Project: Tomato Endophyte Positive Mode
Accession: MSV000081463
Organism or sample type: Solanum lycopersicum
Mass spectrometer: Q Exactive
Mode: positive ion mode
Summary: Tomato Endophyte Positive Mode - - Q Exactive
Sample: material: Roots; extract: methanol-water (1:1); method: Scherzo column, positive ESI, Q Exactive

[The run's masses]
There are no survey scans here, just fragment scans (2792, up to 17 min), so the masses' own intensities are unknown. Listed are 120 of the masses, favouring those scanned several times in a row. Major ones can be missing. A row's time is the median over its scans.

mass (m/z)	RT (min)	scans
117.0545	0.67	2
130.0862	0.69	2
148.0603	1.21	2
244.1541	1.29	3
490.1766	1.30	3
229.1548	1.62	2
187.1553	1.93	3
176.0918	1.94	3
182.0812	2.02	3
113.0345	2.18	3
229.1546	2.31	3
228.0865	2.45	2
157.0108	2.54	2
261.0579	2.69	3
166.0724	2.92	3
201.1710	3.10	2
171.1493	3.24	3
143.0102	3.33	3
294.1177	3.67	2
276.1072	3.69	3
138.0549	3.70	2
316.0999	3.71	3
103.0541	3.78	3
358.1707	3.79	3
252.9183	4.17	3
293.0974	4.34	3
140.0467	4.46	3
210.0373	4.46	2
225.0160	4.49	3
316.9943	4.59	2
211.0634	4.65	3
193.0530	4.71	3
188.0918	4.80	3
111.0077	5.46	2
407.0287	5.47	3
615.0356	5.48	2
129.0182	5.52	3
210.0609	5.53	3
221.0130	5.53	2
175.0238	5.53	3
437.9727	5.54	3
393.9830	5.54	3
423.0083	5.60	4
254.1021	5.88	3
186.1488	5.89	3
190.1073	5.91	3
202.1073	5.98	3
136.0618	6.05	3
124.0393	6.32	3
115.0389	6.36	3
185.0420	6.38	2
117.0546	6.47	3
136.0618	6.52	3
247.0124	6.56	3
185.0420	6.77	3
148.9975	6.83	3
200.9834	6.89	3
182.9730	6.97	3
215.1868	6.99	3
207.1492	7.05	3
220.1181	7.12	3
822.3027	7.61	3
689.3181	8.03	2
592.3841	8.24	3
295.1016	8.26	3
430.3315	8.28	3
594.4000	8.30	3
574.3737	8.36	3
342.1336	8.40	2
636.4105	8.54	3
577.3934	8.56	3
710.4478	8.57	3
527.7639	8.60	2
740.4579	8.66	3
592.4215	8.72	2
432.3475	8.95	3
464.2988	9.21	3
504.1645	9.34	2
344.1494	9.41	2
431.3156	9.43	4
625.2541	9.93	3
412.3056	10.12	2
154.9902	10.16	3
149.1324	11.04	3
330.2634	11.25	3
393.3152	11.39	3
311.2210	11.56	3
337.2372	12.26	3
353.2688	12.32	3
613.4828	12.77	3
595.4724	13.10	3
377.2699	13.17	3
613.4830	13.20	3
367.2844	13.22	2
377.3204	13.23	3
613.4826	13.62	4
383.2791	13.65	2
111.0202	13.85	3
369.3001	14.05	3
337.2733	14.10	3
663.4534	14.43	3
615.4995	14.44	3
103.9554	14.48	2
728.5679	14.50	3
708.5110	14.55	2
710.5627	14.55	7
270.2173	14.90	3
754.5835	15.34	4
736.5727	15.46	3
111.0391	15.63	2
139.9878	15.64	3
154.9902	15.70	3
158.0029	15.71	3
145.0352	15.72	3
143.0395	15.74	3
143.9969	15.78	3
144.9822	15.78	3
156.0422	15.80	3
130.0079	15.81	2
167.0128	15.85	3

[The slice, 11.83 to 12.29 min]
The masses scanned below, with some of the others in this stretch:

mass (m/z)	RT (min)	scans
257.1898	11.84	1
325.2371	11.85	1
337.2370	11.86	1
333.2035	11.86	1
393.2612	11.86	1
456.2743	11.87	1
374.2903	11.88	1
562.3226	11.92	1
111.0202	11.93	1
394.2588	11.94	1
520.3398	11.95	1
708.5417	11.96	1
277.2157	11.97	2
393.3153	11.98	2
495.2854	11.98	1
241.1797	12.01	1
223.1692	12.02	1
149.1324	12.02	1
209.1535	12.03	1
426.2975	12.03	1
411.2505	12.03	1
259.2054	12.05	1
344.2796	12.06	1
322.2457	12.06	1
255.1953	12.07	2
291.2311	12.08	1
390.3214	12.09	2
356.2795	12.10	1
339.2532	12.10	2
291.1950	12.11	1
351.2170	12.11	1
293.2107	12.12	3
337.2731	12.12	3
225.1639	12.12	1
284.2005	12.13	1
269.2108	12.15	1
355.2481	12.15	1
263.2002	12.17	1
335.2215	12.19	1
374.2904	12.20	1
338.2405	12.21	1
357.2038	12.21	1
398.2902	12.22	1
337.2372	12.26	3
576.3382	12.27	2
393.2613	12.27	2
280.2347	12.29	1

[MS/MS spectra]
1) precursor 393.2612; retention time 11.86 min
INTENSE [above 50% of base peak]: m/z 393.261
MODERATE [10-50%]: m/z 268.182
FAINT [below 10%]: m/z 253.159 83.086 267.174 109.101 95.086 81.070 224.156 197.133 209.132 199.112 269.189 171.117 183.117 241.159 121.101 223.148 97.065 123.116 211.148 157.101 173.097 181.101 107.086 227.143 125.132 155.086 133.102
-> Best ion formula, uncertain: C21H38NaO5+. This ion alone may not settle the call.

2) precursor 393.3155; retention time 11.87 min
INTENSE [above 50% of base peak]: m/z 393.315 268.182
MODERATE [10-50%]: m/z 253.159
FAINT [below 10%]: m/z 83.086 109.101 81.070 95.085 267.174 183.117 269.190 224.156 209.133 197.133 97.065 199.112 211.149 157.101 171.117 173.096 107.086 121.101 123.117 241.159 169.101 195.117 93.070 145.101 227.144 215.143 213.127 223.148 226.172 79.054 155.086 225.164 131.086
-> [M+H]+ of C28H40O; best candidate, uncertain: Ergosta-4,6,8(14),22-tetraen-3-one, CC(C)C(C)C=CC(C)C1CCC2=C3C=CC4=CC(=O)CCC4(C)C3CCC21C.
Peak formulas, by exact mass:
- 81.070 C6H9+
- 83.086 C6H11+
- 95.085 C7H11+
- 97.065 C6H9O+
- 107.086 C8H11+
- 109.101 C8H13+
- 121.101 C9H13+
- 123.117 C9H15+
- 157.101 C12H13+
- 171.117 C13H15+
- 173.096 C12H13O+
- 183.117 C14H15+
- 197.133 C15H17+
- 199.112 C14H15O+
- 209.133 C16H17+
- 211.149 C16H19+
- 241.159 C17H21O+
- 253.159 C18H21O+
- 267.174 C19H23O+
- 268.182 C19H24O+•
- 269.190 C19H25O+
- 393.315 C28H41O+ precursor
Candidates for C28H40O [M+H]+, with the chance of each:
- Ergosta-4,6,8(14),22-tetraen-3-one, CC(C)C(C)C=CC(C)C1CCC2=C3C=CC4=CC(=O)CCC4(C)C3CCC21C (64%)
- other (36%)

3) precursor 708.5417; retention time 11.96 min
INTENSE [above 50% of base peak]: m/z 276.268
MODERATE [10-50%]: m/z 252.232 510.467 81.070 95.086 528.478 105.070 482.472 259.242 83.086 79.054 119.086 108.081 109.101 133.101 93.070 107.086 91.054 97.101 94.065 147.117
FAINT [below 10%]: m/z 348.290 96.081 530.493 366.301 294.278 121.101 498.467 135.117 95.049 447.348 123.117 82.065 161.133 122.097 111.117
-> Tentatively the lipid HexCer 35:4;O2 (C41H73NO8, [M+H]+).
Peak formulas, by exact mass:
- 79.054 C6H7+
- 81.070 C6H9+
- 82.065 C5H8N+
- 83.086 C6H11+
- 91.054 C7H7+
- 93.070 C7H9+
- 94.065 C6H8N+
- 95.049 C6H7O+
- 95.086 C7H11+
- 96.081 C6H10N+
- 97.101 C7H13+
- 105.070 C8H9+
- 107.086 C8H11+
- 108.081 C7H10N+
- 109.101 C8H13+
- 111.117 C8H15+
- 119.086 C9H11+
- 121.101 C9H13+
- 122.097 C8H12N+
- 123.117 C9H15+
- 133.101 C10H13+
- 135.117 C10H15+
- 147.117 C11H15+
- 161.133 C12H17+
- 252.232 C16H30NO+
- 259.242 C19H31+
- 276.268 C19H34N+
- 294.278 C19H36NO+
- 348.290 C22H38NO2+
- 366.301 C22H40NO3+
- 447.348 C28H47O4+
- 482.472 C34H60N+
- 498.467 C34H60NO+
- 510.467 C35H60NO+
- 528.478 C35H62NO2+
- 530.493 C35H64NO2+

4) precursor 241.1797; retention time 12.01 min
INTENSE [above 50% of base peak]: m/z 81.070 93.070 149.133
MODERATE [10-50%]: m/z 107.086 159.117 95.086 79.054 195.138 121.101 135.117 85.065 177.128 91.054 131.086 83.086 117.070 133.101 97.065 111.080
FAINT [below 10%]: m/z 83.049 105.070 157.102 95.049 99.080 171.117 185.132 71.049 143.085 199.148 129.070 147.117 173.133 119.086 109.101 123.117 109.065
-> Tentatively the lipid FA 12:2;O ethyl ester (C14H24O3, [M+H]+).
Peak formulas, by exact mass:
- 71.049 C4H7O+
- 79.054 C6H7+
- 81.070 C6H9+
- 83.049 C5H7O+
- 83.086 C6H11+
- 85.065 C5H9O+
- 91.054 C7H7+
- 93.070 C7H9+
- 95.049 C6H7O+
- 95.086 C7H11+
- 97.065 C6H9O+
- 99.080 C6H11O+
- 105.070 C8H9+
- 107.086 C8H11+
- 111.080 C7H11O+
- 117.070 C9H9+
- 121.101 C9H13+
- 129.070 C10H9+
- 131.086 C10H11+
- 135.117 C10H15+
- 143.085 C11H11+
- 147.117 C11H15+
- 149.133 C11H17+
- 157.102 C12H13+
- 159.117 C12H15+
- 171.117 C13H15+
- 177.128 C12H17O+
- 195.138 C12H19O2+

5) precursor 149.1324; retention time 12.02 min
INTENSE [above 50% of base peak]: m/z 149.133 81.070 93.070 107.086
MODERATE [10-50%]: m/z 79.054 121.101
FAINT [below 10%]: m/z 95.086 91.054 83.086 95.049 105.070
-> The ion is C11H17+.
Peak formulas, by exact mass:
- 79.054 C6H7+
- 81.070 C6H9+
- 83.086 C6H11+
- 91.054 C7H7+
- 93.070 C7H9+
- 95.086 C7H11+
- 107.086 C8H11+
- 121.101 C9H13+
- 149.133 C11H17+ precursor

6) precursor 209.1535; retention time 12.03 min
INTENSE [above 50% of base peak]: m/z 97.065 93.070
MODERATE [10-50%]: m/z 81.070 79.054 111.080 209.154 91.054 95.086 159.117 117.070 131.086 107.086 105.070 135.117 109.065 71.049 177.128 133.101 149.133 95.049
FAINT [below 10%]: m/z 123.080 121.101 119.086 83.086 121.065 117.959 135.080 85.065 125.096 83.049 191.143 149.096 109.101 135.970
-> The ion is C13H21O2+.
Peak formulas, by exact mass:
- 71.049 C4H7O+
- 79.054 C6H7+
- 81.070 C6H9+
- 83.086 C6H11+
- 91.054 C7H7+
- 93.070 C7H9+
- 95.049 C6H7O+
- 95.086 C7H11+
- 97.065 C6H9O+
- 105.070 C8H9+
- 107.086 C8H11+
- 109.065 C7H9O+
- 111.080 C7H11O+
- 119.086 C9H11+
- 121.065 C8H9O+
- 121.101 C9H13+
- 123.080 C8H11O+
- 131.086 C10H11+
- 133.101 C10H13+
- 135.117 C10H15+
- 149.133 C11H17+
- 159.117 C12H15+
- 177.128 C12H17O+
- 209.154 C13H21O2+ precursor

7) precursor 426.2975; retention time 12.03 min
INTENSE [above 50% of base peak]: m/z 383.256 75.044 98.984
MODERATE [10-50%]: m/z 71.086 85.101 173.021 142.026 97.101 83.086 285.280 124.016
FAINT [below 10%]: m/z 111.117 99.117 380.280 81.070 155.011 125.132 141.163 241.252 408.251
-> Tentatively the lipid LPE O-15:0 (C20H44NO6P, [M+H]+).
Peak formulas, by exact mass:
- 71.086 C5H11+
- 75.044 C3H7O2+
- 83.086 C6H11+
- 85.101 C6H13+
- 97.101 C7H13+
- 98.984 H4O4P+
- 99.117 C7H15+
- 111.117 C8H15+
- 124.016 C2H7NO3P+
- 142.026 C2H9NO4P+
- 173.021 C3H10O6P+
- 383.256 C18H40O6P+

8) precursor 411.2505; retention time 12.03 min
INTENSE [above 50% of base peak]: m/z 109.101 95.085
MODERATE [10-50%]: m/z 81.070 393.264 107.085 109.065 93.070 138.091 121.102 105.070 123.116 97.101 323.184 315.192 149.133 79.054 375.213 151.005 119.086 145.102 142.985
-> C21H40KO5+; most likely C21H40O5 as [M+K]+. No structure assigned. This ion alone may not settle the call.
Peak formulas, by exact mass:
- 79.054 C6H7+
- 81.070 C6H9+
- 93.070 C7H9+
- 95.085 C7H11+
- 97.101 C7H13+
- 105.070 C8H9+
- 107.085 C8H11+
- 109.065 C7H9O+
- 109.101 C8H13+
- 119.086 C9H11+
- 121.102 C9H13+
- 123.116 C9H15+
- 145.102 C11H13+
- 149.133 C11H17+
- 315.192 C15H32KO4+

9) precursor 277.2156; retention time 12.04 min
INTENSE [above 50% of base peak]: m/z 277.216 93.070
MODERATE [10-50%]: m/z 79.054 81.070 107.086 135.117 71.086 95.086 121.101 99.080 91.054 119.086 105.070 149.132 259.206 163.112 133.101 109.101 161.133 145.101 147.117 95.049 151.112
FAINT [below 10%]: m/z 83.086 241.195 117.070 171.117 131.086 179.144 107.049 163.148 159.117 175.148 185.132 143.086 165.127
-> The ion is C18H29O2+.
Peak formulas, by exact mass:
- 71.086 C5H11+
- 79.054 C6H7+
- 81.070 C6H9+
- 83.086 C6H11+
- 91.054 C7H7+
- 93.070 C7H9+
- 95.049 C6H7O+
- 95.086 C7H11+
- 99.080 C6H11O+
- 105.070 C8H9+
- 107.049 C7H7O+
- 107.086 C8H11+
- 109.101 C8H13+
- 117.070 C9H9+
- 119.086 C9H11+
- 121.101 C9H13+
- 131.086 C10H11+
- 133.101 C10H13+
- 135.117 C10H15+
- 143.086 C11H11+
- 145.101 C11H13+
- 147.117 C11H15+
- 149.132 C11H17+
- 151.112 C10H15O+
- 159.117 C12H15+
- 161.133 C12H17+
- 163.112 C11H15O+
- 163.148 C12H19+
- 165.127 C11H17O+
- 175.148 C13H19+
- 179.144 C12H19O+
- 241.195 C18H25+
- 259.206 C18H27O+
- 277.216 C18H29O2+ precursor

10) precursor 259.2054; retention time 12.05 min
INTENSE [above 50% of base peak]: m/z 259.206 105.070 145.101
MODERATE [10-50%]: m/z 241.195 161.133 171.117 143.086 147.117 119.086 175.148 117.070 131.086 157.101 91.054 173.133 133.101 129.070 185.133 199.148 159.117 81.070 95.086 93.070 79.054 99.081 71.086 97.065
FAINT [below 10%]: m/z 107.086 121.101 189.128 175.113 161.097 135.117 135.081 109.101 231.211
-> The ion is C18H27O+. Likely class: Fatty Acyls.
Peak formulas, by exact mass:
- 71.086 C5H11+
- 79.054 C6H7+
- 81.070 C6H9+
- 91.054 C7H7+
- 93.070 C7H9+
- 95.086 C7H11+
- 97.065 C6H9O+
- 99.081 C6H11O+
- 105.070 C8H9+
- 107.086 C8H11+
- 109.101 C8H13+
- 117.070 C9H9+
- 119.086 C9H11+
- 121.101 C9H13+
- 129.070 C10H9+
- 131.086 C10H11+
- 133.101 C10H13+
- 135.081 C9H11O+
- 135.117 C10H15+
- 143.086 C11H11+
- 145.101 C11H13+
- 147.117 C11H15+
- 157.101 C12H13+
- 159.117 C12H15+
- 161.097 C11H13O+
- 161.133 C12H17+
- 171.117 C13H15+
- 173.133 C13H17+
- 175.113 C12H15O+
- 175.148 C13H19+
- 185.133 C14H17+
- 189.128 C13H17O+
- 199.148 C15H19+
- 231.211 C17H27+
- 241.195 C18H25+
- 259.206 C18H27O+ precursor

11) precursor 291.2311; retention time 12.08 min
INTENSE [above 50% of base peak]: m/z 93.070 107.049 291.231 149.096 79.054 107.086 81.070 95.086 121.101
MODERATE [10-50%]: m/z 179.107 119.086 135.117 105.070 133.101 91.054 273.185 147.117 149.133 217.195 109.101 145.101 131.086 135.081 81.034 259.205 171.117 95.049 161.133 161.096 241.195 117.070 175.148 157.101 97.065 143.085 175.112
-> The ion is C19H31O2+.
Peak formulas, by exact mass:
- 79.054 C6H7+
- 81.034 C5H5O+
- 81.070 C6H9+
- 91.054 C7H7+
- 93.070 C7H9+
- 95.049 C6H7O+
- 95.086 C7H11+
- 97.065 C6H9O+
- 105.070 C8H9+
- 107.049 C7H7O+
- 107.086 C8H11+
- 109.101 C8H13+
- 117.070 C9H9+
- 119.086 C9H11+
- 121.101 C9H13+
- 131.086 C10H11+
- 133.101 C10H13+
- 135.081 C9H11O+
- 135.117 C10H15+
- 143.085 C11H11+
- 145.101 C11H13+
- 147.117 C11H15+
- 149.096 C10H13O+
- 149.133 C11H17+
- 157.101 C12H13+
- 161.096 C11H13O+
- 161.133 C12H17+
- 175.112 C12H15O+
- 175.148 C13H19+
- 179.107 C11H15O2+
- 217.195 C16H25+
- 241.195 C18H25+
- 259.205 C18H27O+
- 291.231 C19H31O2+ precursor

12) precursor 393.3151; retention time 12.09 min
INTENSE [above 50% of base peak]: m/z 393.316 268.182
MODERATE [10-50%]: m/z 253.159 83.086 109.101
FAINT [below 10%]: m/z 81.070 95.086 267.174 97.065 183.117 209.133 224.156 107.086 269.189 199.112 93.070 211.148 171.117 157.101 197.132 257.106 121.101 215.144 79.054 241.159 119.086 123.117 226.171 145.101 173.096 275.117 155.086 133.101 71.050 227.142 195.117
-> [M+H]+ of C28H40O; best candidate, uncertain: Ergosta-4,6,8(14),22-tetraen-3-one, CC(C)C(C)C=CC(C)C1CCC2=C3C=CC4=CC(=O)CCC4(C)C3CCC21C.
Peak formulas, by exact mass:
- 79.054 C6H7+
- 81.070 C6H9+
- 83.086 C6H11+
- 93.070 C7H9+
- 95.086 C7H11+
- 97.065 C6H9O+
- 107.086 C8H11+
- 109.101 C8H13+
- 121.101 C9H13+
- 157.101 C12H13+
- 171.117 C13H15+
- 183.117 C14H15+
- 197.132 C15H17+
- 199.112 C14H15O+
- 209.133 C16H17+
- 211.148 C16H19+
- 241.159 C17H21O+
- 253.159 C18H21O+
- 267.174 C19H23O+
- 268.182 C19H24O+•
- 269.189 C19H25O+
- 393.316 C28H41O+ precursor
Candidates for C28H40O [M+H]+, with the chance of each:
- Ergosta-4,6,8(14),22-tetraen-3-one, CC(C)C(C)C=CC(C)C1CCC2=C3C=CC4=CC(=O)CCC4(C)C3CCC21C (63%)
- other (37%)

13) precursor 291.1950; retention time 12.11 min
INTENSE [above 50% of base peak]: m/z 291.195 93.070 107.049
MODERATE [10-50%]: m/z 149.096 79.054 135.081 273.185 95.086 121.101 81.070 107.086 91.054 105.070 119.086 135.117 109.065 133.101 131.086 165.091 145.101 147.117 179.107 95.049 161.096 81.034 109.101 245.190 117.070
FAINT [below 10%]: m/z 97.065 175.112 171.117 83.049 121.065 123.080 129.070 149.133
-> The ion is C18H27O3+.
Peak formulas, by exact mass:
- 79.054 C6H7+
- 81.034 C5H5O+
- 81.070 C6H9+
- 83.049 C5H7O+
- 91.054 C7H7+
- 93.070 C7H9+
- 95.049 C6H7O+
- 95.086 C7H11+
- 97.065 C6H9O+
- 105.070 C8H9+
- 107.049 C7H7O+
- 107.086 C8H11+
- 109.065 C7H9O+
- 109.101 C8H13+
- 117.070 C9H9+
- 119.086 C9H11+
- 121.065 C8H9O+
- 121.101 C9H13+
- 123.080 C8H11O+
- 129.070 C10H9+
- 131.086 C10H11+
- 133.101 C10H13+
- 135.081 C9H11O+
- 135.117 C10H15+
- 145.101 C11H13+
- 147.117 C11H15+
- 149.096 C10H13O+
- 149.133 C11H17+
- 161.096 C11H13O+
- 165.091 C10H13O2+
- 171.117 C13H15+
- 175.112 C12H15O+
- 179.107 C11H15O2+
- 245.190 C17H25O+
- 273.185 C18H25O2+
- 291.195 C18H27O3+ precursor

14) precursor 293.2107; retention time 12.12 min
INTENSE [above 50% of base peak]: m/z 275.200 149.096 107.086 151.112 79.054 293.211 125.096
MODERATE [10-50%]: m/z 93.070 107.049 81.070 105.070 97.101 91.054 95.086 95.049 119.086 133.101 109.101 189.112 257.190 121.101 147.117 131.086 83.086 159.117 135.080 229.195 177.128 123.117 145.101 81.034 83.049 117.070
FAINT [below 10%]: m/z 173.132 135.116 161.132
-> Tentatively the lipid FA 18:4;O (C18H28O3, [M+H]+).
Peak formulas, by exact mass:
- 79.054 C6H7+
- 81.034 C5H5O+
- 81.070 C6H9+
- 83.049 C5H7O+
- 83.086 C6H11+
- 91.054 C7H7+
- 93.070 C7H9+
- 95.049 C6H7O+
- 95.086 C7H11+
- 97.101 C7H13+
- 105.070 C8H9+
- 107.049 C7H7O+
- 107.086 C8H11+
- 109.101 C8H13+
- 117.070 C9H9+
- 119.086 C9H11+
- 121.101 C9H13+
- 123.117 C9H15+
- 125.096 C8H13O+
- 131.086 C10H11+
- 133.101 C10H13+
- 135.080 C9H11O+
- 135.116 C10H15+
- 145.101 C11H13+
- 147.117 C11H15+
- 149.096 C10H13O+
- 151.112 C10H15O+
- 159.117 C12H15+
- 161.132 C12H17+
- 173.132 C13H17+
- 177.128 C12H17O+
- 229.195 C17H25+
- 257.190 C18H25O+
- 275.200 C18H27O2+
- 293.211 C18H29O3+ precursor

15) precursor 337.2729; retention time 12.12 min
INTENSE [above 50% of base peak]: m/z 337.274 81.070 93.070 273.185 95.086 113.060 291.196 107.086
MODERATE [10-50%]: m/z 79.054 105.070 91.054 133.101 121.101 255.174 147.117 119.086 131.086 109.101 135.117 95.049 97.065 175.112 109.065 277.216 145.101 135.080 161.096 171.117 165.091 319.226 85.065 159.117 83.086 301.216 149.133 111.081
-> Best ion formula, uncertain: C21H37O3+.
Peak formulas, by exact mass:
- 79.054 C6H7+
- 81.070 C6H9+
- 83.086 C6H11+
- 85.065 C5H9O+
- 91.054 C7H7+
- 93.070 C7H9+
- 95.049 C6H7O+
- 95.086 C7H11+
- 97.065 C6H9O+
- 105.070 C8H9+
- 107.086 C8H11+
- 109.065 C7H9O+
- 109.101 C8H13+
- 111.081 C7H11O+
- 113.060 C6H9O2+
- 119.086 C9H11+
- 121.101 C9H13+
- 131.086 C10H11+
- 133.101 C10H13+
- 135.080 C9H11O+
- 135.117 C10H15+
- 145.101 C11H13+
- 147.117 C11H15+
- 149.133 C11H17+
- 159.117 C12H15+
- 161.096 C11H13O+
- 165.091 C10H13O2+
- 171.117 C13H15+
- 175.112 C12H15O+
- 277.216 C18H29O2+
- 337.274 C21H37O3+ precursor

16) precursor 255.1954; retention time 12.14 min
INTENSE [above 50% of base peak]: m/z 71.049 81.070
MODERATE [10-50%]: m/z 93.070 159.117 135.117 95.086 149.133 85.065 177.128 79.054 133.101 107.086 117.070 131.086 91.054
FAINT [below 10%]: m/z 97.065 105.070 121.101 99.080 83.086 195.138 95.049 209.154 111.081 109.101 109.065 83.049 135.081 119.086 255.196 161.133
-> The ion is C15H27O3+.
Peak formulas, by exact mass:
- 71.049 C4H7O+
- 79.054 C6H7+
- 81.070 C6H9+
- 83.086 C6H11+
- 85.065 C5H9O+
- 91.054 C7H7+
- 93.070 C7H9+
- 95.049 C6H7O+
- 95.086 C7H11+
- 97.065 C6H9O+
- 99.080 C6H11O+
- 105.070 C8H9+
- 107.086 C8H11+
- 111.081 C7H11O+
- 117.070 C9H9+
- 121.101 C9H13+
- 131.086 C10H11+
- 133.101 C10H13+
- 135.117 C10H15+
- 149.133 C11H17+
- 159.117 C12H15+
- 177.128 C12H17O+
- 195.138 C12H19O2+
- 209.154 C13H21O2+
- 255.196 C15H27O3+ precursor

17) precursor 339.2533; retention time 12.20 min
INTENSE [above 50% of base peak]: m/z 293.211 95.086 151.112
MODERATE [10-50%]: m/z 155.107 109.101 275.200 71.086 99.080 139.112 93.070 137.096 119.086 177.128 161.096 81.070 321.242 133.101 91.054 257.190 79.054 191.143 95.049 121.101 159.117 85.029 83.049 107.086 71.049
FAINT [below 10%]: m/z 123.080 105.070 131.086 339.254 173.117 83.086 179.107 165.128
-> The ion is C20H35O4+. Likely class: Fatty Acyls.
Peak formulas, by exact mass:
- 71.049 C4H7O+
- 71.086 C5H11+
- 79.054 C6H7+
- 81.070 C6H9+
- 83.049 C5H7O+
- 83.086 C6H11+
- 85.029 C4H5O2+
- 91.054 C7H7+
- 93.070 C7H9+
- 95.049 C6H7O+
- 95.086 C7H11+
- 99.080 C6H11O+
- 105.070 C8H9+
- 107.086 C8H11+
- 109.101 C8H13+
- 119.086 C9H11+
- 121.101 C9H13+
- 123.080 C8H11O+
- 131.086 C10H11+
- 133.101 C10H13+
- 137.096 C9H13O+
- 139.112 C9H15O+
- 151.112 C10H15O+
- 155.107 C9H15O2+
- 159.117 C12H15+
- 161.096 C11H13O+
- 165.128 C11H17O+
- 173.117 C9H17O3+
- 177.128 C12H17O+
- 179.107 C11H15O2+
- 191.143 C13H19O+
- 257.190 C18H25O+
- 275.200 C18H27O2+
- 293.211 C18H29O3+
- 321.242 C20H33O3+
- 339.254 C20H35O4+ precursor

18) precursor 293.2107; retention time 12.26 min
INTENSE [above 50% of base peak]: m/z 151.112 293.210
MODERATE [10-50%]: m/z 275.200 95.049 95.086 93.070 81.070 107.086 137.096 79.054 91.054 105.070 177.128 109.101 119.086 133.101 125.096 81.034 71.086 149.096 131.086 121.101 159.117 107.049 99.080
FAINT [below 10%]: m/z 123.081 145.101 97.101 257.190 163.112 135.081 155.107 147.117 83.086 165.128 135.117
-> The ion is C18H29O3+.
Peak formulas, by exact mass:
- 71.086 C5H11+
- 79.054 C6H7+
- 81.034 C5H5O+
- 81.070 C6H9+
- 83.086 C6H11+
- 91.054 C7H7+
- 93.070 C7H9+
- 95.049 C6H7O+
- 95.086 C7H11+
- 97.101 C7H13+
- 99.080 C6H11O+
- 105.070 C8H9+
- 107.049 C7H7O+
- 107.086 C8H11+
- 109.101 C8H13+
- 119.086 C9H11+
- 121.101 C9H13+
- 123.081 C8H11O+
- 125.096 C8H13O+
- 131.086 C10H11+
- 133.101 C10H13+
- 135.081 C9H11O+
- 135.117 C10H15+
- 137.096 C9H13O+
- 145.101 C11H13+
- 147.117 C11H15+
- 149.096 C10H13O+
- 151.112 C10H15O+
- 155.107 C9H15O2+
- 159.117 C12H15+
- 163.112 C11H15O+
- 165.128 C11H17O+
- 177.128 C12H17O+
- 257.190 C18H25O+
- 275.200 C18H27O2+
- 293.210 C18H29O3+ precursor

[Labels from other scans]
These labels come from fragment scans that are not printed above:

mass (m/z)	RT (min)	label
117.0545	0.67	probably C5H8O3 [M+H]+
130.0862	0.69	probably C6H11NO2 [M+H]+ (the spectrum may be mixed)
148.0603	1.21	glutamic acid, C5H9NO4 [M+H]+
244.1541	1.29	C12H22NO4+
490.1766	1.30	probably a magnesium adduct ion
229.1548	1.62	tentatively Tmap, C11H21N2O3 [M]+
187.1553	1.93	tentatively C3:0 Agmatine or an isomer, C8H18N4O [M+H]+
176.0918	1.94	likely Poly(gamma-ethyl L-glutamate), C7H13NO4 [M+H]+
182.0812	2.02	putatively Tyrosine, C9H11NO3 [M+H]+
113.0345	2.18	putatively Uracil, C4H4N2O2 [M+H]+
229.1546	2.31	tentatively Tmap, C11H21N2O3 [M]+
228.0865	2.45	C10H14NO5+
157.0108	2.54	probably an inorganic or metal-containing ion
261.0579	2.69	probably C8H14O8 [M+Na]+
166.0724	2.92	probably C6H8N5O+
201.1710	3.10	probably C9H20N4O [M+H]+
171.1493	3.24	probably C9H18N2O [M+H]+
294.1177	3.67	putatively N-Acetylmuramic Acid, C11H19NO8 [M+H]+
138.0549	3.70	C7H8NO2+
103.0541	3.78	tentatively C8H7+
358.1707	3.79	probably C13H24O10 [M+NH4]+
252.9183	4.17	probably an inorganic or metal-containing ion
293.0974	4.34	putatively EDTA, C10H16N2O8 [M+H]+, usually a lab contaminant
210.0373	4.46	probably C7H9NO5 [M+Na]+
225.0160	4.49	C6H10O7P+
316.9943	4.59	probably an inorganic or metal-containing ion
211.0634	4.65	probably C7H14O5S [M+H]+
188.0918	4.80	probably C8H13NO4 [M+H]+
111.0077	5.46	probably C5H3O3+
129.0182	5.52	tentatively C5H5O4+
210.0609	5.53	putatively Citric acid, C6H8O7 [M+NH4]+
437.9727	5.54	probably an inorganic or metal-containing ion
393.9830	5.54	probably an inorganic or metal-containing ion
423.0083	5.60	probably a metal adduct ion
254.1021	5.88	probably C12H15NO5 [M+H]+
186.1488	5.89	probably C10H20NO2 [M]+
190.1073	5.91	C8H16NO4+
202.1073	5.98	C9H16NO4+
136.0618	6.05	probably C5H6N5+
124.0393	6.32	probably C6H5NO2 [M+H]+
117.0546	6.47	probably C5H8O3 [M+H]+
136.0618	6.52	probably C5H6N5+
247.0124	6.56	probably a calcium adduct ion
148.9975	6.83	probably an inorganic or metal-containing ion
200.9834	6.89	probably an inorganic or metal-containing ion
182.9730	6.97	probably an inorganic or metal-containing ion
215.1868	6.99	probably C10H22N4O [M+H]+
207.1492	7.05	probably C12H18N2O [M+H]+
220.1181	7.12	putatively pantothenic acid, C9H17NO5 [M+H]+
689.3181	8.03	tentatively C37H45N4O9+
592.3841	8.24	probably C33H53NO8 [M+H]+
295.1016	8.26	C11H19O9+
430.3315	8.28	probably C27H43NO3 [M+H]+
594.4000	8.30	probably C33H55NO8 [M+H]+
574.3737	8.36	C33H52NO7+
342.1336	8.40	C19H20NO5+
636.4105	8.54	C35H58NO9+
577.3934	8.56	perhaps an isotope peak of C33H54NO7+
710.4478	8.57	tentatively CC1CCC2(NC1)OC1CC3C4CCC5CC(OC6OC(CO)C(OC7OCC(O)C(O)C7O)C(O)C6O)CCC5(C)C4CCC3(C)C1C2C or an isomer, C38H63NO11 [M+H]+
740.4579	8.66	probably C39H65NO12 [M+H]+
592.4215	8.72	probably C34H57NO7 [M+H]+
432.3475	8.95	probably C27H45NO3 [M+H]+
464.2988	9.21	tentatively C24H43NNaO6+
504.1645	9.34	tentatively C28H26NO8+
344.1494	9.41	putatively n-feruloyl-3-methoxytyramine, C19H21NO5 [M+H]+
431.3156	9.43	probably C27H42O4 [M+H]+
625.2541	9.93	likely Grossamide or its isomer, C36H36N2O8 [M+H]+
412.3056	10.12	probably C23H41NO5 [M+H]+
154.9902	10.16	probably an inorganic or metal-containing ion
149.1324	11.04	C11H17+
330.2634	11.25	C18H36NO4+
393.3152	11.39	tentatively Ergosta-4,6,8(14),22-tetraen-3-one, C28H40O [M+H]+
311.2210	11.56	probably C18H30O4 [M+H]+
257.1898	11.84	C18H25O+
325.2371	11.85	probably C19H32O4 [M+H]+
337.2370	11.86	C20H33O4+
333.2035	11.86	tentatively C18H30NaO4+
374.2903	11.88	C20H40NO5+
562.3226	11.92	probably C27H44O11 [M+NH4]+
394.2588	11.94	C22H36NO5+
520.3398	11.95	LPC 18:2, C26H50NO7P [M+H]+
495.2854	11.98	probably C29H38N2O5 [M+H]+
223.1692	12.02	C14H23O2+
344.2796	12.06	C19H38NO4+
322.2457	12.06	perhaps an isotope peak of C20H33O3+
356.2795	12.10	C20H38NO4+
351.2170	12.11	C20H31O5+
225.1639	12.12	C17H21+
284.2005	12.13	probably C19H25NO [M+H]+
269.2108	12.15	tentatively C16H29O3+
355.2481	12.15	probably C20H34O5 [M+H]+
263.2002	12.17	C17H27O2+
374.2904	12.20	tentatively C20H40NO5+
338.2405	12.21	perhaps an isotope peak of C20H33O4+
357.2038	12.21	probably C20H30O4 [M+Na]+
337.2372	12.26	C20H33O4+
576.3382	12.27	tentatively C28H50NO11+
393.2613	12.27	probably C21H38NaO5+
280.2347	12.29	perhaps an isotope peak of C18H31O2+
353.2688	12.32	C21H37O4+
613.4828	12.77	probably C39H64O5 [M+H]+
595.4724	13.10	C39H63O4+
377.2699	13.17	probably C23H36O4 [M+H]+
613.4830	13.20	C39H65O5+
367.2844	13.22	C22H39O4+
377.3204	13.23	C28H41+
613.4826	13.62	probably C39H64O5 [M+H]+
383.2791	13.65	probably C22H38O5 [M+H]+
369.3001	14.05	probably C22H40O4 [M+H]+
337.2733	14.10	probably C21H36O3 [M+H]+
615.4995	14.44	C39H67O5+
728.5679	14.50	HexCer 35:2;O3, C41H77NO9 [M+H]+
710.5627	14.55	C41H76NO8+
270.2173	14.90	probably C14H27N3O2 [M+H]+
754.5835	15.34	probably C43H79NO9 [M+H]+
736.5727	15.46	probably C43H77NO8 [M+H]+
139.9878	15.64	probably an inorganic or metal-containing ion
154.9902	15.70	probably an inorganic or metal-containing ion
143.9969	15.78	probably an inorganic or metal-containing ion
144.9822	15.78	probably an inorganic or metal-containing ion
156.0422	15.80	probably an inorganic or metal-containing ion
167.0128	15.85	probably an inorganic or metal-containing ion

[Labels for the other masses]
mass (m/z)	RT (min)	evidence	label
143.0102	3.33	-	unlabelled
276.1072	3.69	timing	probably [M+H-H2O]+ of the molecule that gives 294.1177 (putatively N-Acetylmuramic Acid)
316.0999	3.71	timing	probably [M+Na]+ of the molecule that gives 294.1177 (putatively N-Acetylmuramic Acid)
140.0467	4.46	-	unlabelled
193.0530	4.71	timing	probably [M+H-H2O]+ of the molecule that gives 211.0634 (C7H14O5S)
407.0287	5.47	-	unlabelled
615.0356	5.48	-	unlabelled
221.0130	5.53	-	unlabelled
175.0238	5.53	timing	probably [M+H-H2O]+ of the molecule that gives 210.0609 (putatively Citric acid)
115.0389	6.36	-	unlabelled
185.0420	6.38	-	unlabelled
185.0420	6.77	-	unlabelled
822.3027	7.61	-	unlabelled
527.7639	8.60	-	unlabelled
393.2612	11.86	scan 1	tentatively C21H38NaO5+
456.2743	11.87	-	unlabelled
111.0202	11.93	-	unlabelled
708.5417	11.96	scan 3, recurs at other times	tentatively HexCer 35:4;O2, C41H73NO8 [M+H]+ (perhaps background, or a peak's tail)
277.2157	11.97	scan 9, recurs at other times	C18H29O2+ (perhaps background, or a peak's tail)
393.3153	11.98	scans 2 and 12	tentatively Ergosta-4,6,8(14),22-tetraen-3-one, C28H40O [M+H]+
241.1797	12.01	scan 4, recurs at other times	tentatively FA 12:2;O ethyl ester, C14H24O3 [M+H]+ (perhaps background, or a peak's tail)
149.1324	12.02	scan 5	C11H17+
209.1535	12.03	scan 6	C13H21O2+
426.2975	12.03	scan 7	tentatively LPE O-15:0, C20H44NO6P [M+H]+
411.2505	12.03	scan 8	probably C21H40O5 [M+K]+
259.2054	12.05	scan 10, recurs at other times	C18H27O+ (perhaps background, or a peak's tail)
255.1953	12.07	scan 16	C15H27O3+
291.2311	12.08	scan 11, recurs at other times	C19H31O2+ (perhaps background, or a peak's tail)
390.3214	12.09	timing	probably [M+NH4]+ of the molecule that gives 411.2505 (C21H40O5)
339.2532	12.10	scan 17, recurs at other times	C20H35O4+ (perhaps background, or a peak's tail)
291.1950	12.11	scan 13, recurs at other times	C18H27O3+ (perhaps background, or a peak's tail)
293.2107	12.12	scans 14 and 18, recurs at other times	tentatively FA 18:4;O, C18H28O3 [M+H]+ (perhaps background, or a peak's tail)
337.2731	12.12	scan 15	tentatively C21H37O3+
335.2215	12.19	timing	probably [M+H]+ of the molecule that gives 357.2038 (C20H30O4)
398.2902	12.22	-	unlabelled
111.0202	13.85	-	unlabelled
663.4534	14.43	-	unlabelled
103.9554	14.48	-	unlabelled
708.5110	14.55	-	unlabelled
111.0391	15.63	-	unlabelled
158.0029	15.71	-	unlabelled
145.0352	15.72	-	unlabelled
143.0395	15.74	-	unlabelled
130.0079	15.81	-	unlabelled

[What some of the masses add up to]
- At 3.67 min, 3 masses probably come from one molecule, putatively N-Acetylmuramic Acid (C11H19NO8): 294.1177 [M+H]+, 316.0999 [M+Na]+ and 276.1072 [M+H-H2O]+.
- At 4.65 min, 2 masses probably come from one molecule, C7H14O5S: 211.0634 [M+H]+ and 193.0530 [M+H-H2O]+.
- At 5.53 min, 2 masses probably come from one molecule, putatively Citric acid (C6H8O7): 210.0609 [M+NH4]+ and 175.0238 [M+H-H2O]+.
- At 12.03 min, 2 masses probably come from one molecule, C21H40O5: 411.2505 [M+K]+ and 390.3214 [M+NH4]+.
- At 12.21 min, 2 masses probably come from one molecule, C20H30O4: 357.2038 [M+Na]+ and 335.2215 [M+H]+.